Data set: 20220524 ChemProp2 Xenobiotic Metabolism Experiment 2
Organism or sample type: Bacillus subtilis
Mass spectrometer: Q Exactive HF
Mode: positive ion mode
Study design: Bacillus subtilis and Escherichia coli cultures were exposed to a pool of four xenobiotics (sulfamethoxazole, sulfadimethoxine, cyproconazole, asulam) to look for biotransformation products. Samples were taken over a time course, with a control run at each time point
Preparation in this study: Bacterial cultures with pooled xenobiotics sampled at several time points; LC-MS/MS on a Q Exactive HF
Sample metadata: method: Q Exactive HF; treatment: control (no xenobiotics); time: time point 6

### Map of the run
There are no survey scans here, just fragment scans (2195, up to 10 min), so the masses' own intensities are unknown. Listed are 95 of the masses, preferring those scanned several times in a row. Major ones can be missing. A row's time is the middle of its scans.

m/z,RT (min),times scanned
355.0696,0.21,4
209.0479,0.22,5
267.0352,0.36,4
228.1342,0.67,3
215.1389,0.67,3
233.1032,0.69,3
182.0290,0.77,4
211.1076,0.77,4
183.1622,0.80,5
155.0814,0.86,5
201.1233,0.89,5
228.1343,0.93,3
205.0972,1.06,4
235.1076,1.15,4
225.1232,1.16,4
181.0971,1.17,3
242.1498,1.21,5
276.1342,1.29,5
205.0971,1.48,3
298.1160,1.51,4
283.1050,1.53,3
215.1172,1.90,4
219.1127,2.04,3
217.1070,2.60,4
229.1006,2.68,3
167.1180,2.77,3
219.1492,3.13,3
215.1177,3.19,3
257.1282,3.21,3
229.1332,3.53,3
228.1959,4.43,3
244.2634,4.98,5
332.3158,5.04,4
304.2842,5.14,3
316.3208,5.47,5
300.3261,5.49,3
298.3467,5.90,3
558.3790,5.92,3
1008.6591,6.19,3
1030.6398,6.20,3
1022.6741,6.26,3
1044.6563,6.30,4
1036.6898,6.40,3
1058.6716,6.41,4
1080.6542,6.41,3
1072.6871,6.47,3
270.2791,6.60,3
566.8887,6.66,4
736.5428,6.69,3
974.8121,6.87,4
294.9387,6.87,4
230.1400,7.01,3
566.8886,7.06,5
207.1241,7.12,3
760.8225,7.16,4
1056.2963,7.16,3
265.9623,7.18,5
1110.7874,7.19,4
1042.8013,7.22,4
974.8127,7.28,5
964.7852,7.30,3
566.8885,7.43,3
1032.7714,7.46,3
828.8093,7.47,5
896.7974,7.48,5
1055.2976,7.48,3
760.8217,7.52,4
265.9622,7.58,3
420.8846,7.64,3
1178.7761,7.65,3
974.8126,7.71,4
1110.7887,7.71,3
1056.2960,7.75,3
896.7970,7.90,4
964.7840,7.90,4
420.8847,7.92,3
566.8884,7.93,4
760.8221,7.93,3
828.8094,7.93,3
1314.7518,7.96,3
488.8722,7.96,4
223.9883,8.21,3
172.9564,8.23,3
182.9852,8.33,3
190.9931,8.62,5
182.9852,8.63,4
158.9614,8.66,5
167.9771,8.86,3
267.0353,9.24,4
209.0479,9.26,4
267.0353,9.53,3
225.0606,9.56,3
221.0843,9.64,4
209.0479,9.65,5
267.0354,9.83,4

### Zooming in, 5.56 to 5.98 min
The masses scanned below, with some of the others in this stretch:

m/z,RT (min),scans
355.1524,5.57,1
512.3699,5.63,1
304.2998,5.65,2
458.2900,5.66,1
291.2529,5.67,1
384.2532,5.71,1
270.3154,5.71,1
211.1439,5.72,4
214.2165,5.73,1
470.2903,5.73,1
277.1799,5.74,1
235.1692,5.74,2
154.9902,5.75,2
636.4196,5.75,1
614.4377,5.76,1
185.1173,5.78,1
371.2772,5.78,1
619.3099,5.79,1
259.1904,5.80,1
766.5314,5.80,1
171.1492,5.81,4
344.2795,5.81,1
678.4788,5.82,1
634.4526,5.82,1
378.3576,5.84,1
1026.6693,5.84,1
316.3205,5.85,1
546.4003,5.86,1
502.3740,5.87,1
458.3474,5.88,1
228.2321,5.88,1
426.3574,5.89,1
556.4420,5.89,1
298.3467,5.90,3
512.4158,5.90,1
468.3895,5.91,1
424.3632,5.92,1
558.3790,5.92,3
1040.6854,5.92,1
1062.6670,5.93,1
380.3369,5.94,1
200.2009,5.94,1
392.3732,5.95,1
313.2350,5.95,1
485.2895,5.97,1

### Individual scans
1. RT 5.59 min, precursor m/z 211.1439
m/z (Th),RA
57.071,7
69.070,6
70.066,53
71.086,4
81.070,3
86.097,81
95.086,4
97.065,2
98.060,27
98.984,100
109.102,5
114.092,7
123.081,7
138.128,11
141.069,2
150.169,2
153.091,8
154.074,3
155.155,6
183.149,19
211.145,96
Neutral losses: CO to 183.149. Composition C11H19N2O2+; not identified further. (p = 1.00)

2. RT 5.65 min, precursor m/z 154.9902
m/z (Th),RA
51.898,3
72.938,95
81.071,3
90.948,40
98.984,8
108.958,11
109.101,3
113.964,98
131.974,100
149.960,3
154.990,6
Reads as inorganic or metal-containing ion. (p = 0.80)

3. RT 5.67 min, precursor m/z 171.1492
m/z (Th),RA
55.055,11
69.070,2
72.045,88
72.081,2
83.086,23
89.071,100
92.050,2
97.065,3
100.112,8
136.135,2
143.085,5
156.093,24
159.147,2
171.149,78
Ion C9H19N2O+, likely [M+H]+ of C9H18N2O; structure open. (p = 0.88).
Ranked candidates for C9H18N2O [M+H]+:
3-Cyclohexyl-1,1-dimethylurea, CN(C)C(=O)NC1CCCCC1: 27%
other: 73%

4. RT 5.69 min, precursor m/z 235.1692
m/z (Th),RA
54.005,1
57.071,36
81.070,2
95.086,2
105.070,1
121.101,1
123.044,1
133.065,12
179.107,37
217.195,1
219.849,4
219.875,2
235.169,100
Neutral losses: C4H8 to 179.107. [M+H]+ of C15H22O2, probably 3,5-Ditert-butyl-4-hydroxybenzaldehyde, CC(C)(C)c1cc(C=O)cc(C(C)(C)C)c1O. (p = 0.86).
Ranked candidates for C15H22O2 [M+H]+:
3,5-Ditert-butyl-4-hydroxybenzaldehyde, CC(C)(C)c1cc(C=O)cc(C(C)(C)C)c1O: 86%
3,5-Di-tert-butylsalicylaldehyde, CC(C)(C)c1cc(C=O)c(O)c(C(C)(C)C)c1: 6%
other: 8%

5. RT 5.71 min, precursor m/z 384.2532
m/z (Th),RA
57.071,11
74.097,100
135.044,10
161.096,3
[M+H]+ of C24H33NO3; a weak lead is guineensine, CC(C)CNC(=O)C=CC=CCCCCCCC=Cc1ccc2c(c1)OCO2 or something close to it. (p = 0.64).
Ranked candidates for C24H33NO3 [M+H]+:
guineensine, CC(C)CNC(=O)C=CC=CCCCCCCC=Cc1ccc2c(c1)OCO2: 48%
CC(C)=CCCC1=CCC(c2ccc3c(c2)OCO3)C(C(=O)NCC(C)C)C1: 5%
CC(C)CNC(=O)C=CC1C(c2ccc3c(c2)OCO3)CCC2CCCCC21 (in silico): 3%
other: 44%

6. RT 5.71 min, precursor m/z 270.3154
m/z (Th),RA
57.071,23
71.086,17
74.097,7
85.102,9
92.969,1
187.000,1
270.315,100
Composition C18H40N+; not identified further. (p = 1.00) Likely class: Organonitrogen compounds.

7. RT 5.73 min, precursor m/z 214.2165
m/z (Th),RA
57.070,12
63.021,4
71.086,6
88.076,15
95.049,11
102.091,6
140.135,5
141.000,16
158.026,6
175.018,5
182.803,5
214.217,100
Ion C13H28NO+, likely [M+H]+ of C13H27NO; structure open.

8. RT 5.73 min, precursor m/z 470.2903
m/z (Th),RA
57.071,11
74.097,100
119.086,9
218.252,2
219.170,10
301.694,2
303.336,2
Fragments with one fitting formula: 119.086 C9H11+, 74.097 C4H12N+. Formula: undetermined. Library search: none.

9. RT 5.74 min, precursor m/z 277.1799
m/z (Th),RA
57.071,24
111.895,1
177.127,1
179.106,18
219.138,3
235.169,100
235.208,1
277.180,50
Neutral losses: C2H2O to 235.169. [M+H]+ of C17H24O3; a weak lead is (2,6-ditert-butyl-4-formylphenyl) acetate, CC(=O)Oc1c(C(C)(C)C)cc(C=O)cc1C(C)(C)C or something close to it. (p = 0.51).
Ranked candidates for C17H24O3 [M+H]+:
(2,6-ditert-butyl-4-formylphenyl) acetate, CC(=O)Oc1c(C(C)(C)C)cc(C=O)cc1C(C)(C)C: 31%
(2,4-ditert-butyl-6-formylphenyl) acetate, CC(=O)Oc1c(C=O)cc(C(C)(C)C)cc1C(C)(C)C: 5%
(3,6-ditert-butyl-2-formylphenyl) acetate, CC(=O)Oc1c(C(C)(C)C)ccc(C(C)(C)C)c1C=O: 3%
CC(=O)OC=C1C=C(C(C)(C)C)C(=O)C(C(C)(C)C)=C1: 3%
other: 58%

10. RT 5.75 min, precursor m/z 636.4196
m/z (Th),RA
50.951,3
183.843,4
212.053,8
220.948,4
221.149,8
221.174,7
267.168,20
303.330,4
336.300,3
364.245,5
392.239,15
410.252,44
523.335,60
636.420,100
Ion C32H59N3NaO8+, likely [M+Na]+ of C32H59N3O8; structure open. (p = 0.97)

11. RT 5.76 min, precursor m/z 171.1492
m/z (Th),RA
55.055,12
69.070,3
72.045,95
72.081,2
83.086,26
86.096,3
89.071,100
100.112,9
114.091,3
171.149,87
Ion C9H19N2O+, likely [M+H]+ of C9H18N2O; structure open. (p = 0.90).
Ranked candidates for C9H18N2O [M+H]+:
3-Cyclohexyl-1,1-dimethylurea, CN(C)C(=O)NC1CCCCC1: 28%
other: 72%

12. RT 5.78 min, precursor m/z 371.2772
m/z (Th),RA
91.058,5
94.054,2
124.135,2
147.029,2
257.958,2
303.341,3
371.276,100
Reads as siloxane background ion. A better scan would help confirm this. (p = 0.93)

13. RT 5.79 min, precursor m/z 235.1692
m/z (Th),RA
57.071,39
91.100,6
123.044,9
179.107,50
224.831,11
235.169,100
Neutral losses: C4H8 to 179.107. [M+H]+ of C15H22O2, probably 3,5-Ditert-butyl-4-hydroxybenzaldehyde, CC(C)(C)c1cc(C=O)cc(C(C)(C)C)c1O. (p = 0.88).
Ranked candidates for C15H22O2 [M+H]+:
3,5-Ditert-butyl-4-hydroxybenzaldehyde, CC(C)(C)c1cc(C=O)cc(C(C)(C)C)c1O: 88%
3,5-Di-tert-butylsalicylaldehyde, CC(C)(C)c1cc(C=O)c(O)c(C(C)(C)C)c1: 6%
other: 6%

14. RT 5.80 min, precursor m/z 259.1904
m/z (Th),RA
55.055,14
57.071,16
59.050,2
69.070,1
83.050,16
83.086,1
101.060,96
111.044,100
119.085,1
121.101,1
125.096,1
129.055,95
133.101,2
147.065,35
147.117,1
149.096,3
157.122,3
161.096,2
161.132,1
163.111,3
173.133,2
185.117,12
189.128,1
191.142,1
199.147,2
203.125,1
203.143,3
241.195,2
Likely Mono(2-ethylhexyl) adipate, CCCCC(CC)COC(=O)CCCCC(=O)O or a close isomer (C14H26O4, [M+H]+). (p = 0.82). Likely class: Fatty Acyls.
Ranked candidates for C14H26O4 [M+H]+:
Mono(2-ethylhexyl) adipate, CCCCC(CC)COC(=O)CCCCC(=O)O: 40%
Diisobutyl adipate, CC(C)COC(=O)CCCCC(=O)OCC(C)C: 4%
other: 56%

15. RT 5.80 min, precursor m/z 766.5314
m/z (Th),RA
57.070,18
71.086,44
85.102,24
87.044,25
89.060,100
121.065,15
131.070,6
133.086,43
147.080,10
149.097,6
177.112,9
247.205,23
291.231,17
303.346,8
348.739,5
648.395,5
[M+NH4]+ of C39H72O13; a weak lead is CCCCCCCCCc1ccc(OCCOCCOCCOCCOCCOCCOCCOCCOCCOCCOCCOCCO)cc1 or something close to it. (p = 0.53). Likely class: Phenol ethers.
Ranked candidates for C39H72O13 [M+NH4]+:
CCCCCCCCCc1ccc(OCCOCCOCCOCCOCCOCCOCCOCCOCCOCCOCCOCCO)cc1: 34%
CCCCCCC(C)(C)c1ccc(OCCOCCOCCOCCOCCOCCOCCOCCOCCOCCOCCOCCO)cc1: 10%
CCC(C)CCC(CC)c1ccc(OCCOCCOCCOCCOCCOCCOCCOCCOCCOCCOCCOCCO)cc1: 6%
CCCCC(CCCC)c1ccc(OCCOCCOCCOCCOCCOCCOCCOCCOCCOCCOCCOCCO)cc1: 3%
other: 47%

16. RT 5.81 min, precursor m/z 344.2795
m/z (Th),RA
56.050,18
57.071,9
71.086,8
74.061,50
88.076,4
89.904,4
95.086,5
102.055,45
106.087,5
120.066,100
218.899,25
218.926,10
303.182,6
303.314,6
Composition C19H38NO4+; not identified further. (p = 1.00)

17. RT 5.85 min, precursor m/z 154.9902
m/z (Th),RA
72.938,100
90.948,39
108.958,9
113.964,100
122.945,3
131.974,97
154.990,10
Reads as inorganic or metal-containing ion. (p = 0.80)

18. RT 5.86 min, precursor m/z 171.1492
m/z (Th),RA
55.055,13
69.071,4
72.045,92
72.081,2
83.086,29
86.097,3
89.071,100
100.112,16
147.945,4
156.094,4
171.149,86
Ion C9H19N2O+, likely [M+H]+ of C9H18N2O; structure open. (p = 0.89).
Ranked candidates for C9H18N2O [M+H]+:
3-Cyclohexyl-1,1-dimethylurea, CN(C)C(=O)NC1CCCCC1: 28%
other: 72%

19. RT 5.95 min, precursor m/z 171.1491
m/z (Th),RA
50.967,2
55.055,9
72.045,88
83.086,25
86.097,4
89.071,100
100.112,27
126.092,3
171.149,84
Ion C9H19N2O+, likely [M+H]+ of C9H18N2O; structure open. (p = 0.89).
Ranked candidates for C9H18N2O [M+H]+:
3-Cyclohexyl-1,1-dimethylurea, CN(C)C(=O)NC1CCCCC1: 28%
other: 72%

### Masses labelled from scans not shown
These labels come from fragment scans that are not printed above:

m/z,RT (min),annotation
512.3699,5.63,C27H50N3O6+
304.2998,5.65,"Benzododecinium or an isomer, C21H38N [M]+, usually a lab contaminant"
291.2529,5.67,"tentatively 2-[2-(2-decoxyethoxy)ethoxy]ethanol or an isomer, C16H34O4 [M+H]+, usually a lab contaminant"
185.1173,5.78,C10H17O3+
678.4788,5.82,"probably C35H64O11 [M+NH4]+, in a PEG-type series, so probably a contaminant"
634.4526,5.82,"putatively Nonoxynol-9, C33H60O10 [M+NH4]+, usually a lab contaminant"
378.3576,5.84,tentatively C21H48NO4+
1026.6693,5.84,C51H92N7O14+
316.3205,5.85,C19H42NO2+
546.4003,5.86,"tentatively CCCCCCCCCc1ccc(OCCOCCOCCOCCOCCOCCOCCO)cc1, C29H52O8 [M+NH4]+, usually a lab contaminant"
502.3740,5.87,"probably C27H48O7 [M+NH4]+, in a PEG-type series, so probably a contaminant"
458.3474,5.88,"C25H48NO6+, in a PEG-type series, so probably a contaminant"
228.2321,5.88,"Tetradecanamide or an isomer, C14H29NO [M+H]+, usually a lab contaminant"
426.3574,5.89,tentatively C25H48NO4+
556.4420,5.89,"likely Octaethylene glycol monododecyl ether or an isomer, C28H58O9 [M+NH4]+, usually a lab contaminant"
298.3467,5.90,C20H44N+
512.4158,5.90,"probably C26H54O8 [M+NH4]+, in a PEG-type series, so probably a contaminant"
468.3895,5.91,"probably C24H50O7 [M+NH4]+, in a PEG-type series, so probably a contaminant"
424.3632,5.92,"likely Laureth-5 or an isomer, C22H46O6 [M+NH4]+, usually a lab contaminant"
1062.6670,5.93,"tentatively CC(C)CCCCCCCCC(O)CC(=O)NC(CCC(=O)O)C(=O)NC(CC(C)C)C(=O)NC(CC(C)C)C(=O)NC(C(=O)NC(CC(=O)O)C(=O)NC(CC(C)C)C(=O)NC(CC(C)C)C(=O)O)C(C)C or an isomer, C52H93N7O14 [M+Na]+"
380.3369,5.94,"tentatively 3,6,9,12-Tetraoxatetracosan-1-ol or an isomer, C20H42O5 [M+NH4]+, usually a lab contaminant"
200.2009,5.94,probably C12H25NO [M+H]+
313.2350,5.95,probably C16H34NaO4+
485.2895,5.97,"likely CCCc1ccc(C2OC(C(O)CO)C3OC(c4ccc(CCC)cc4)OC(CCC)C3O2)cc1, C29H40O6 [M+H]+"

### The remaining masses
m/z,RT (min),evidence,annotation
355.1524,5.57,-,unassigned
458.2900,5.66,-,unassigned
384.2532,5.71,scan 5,"tentatively guineensine or an isomer, C24H33NO3 [M+H]+"
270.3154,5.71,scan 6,C18H40N+
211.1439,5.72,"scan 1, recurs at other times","C11H19N2O2+ (perhaps background, or a peak's tail)"
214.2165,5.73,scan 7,probably C13H27NO [M+H]+
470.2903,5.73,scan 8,unassigned
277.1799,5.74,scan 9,"tentatively (2,6-ditert-butyl-4-formylphenyl) acetate or an isomer, C17H24O3 [M+H]+, usually a lab contaminant"
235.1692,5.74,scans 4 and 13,"likely 3,5-Ditert-butyl-4-hydroxybenzaldehyde, C15H22O2 [M+H]+, usually a lab contaminant"
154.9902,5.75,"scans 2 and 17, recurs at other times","probably an inorganic or metal-containing ion (perhaps background, or a peak's tail)"
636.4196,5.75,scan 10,probably C32H59N3O8 [M+Na]+
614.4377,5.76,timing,probably [M+H]+ of the molecule that gives 636.4196 (C32H59N3O8)
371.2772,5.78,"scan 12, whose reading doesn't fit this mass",unassigned
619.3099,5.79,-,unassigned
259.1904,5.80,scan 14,"likely Mono(2-ethylhexyl) adipate or an isomer, C14H26O4 [M+H]+, usually a lab contaminant"
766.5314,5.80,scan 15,"tentatively CCCCCCCCCc1ccc(OCCOCCOCCOCCOCCOCCOCCOCCOCCOCCOCCOCCO)cc1 or an isomer, C39H72O13 [M+NH4]+, usually a lab contaminant"
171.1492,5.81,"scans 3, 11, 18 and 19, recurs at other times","probably C9H18N2O [M+H]+ (perhaps background, or a peak's tail)"
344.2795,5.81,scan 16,C19H38NO4+
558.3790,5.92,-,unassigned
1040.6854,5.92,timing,probably [M+H]+ of the molecule that gives 1062.6670 (C52H93N7O14)
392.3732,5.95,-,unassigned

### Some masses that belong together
- At 5.75 min, 2 masses probably come from one molecule, C32H59N3O8: 636.4196 [M+Na]+ and 614.4377 [M+H]+.
- At 5.93 min, 2 masses probably come from one molecule, tentatively CC(C)CCCCCCCCC(O)CC(=O)NC(CCC(=O)O)C(=O)NC(CC(C)C)C(=O)NC(CC(C)C)C(=O)NC(C(=O)NC(CC(=O)O)C(=O)NC(CC(C)C)C(=O)NC(CC(C)C)C(=O)O)C(C)C or an isomer (C52H93N7O14): 1062.6670 [M+Na]+ and 1040.6854 [M+H]+.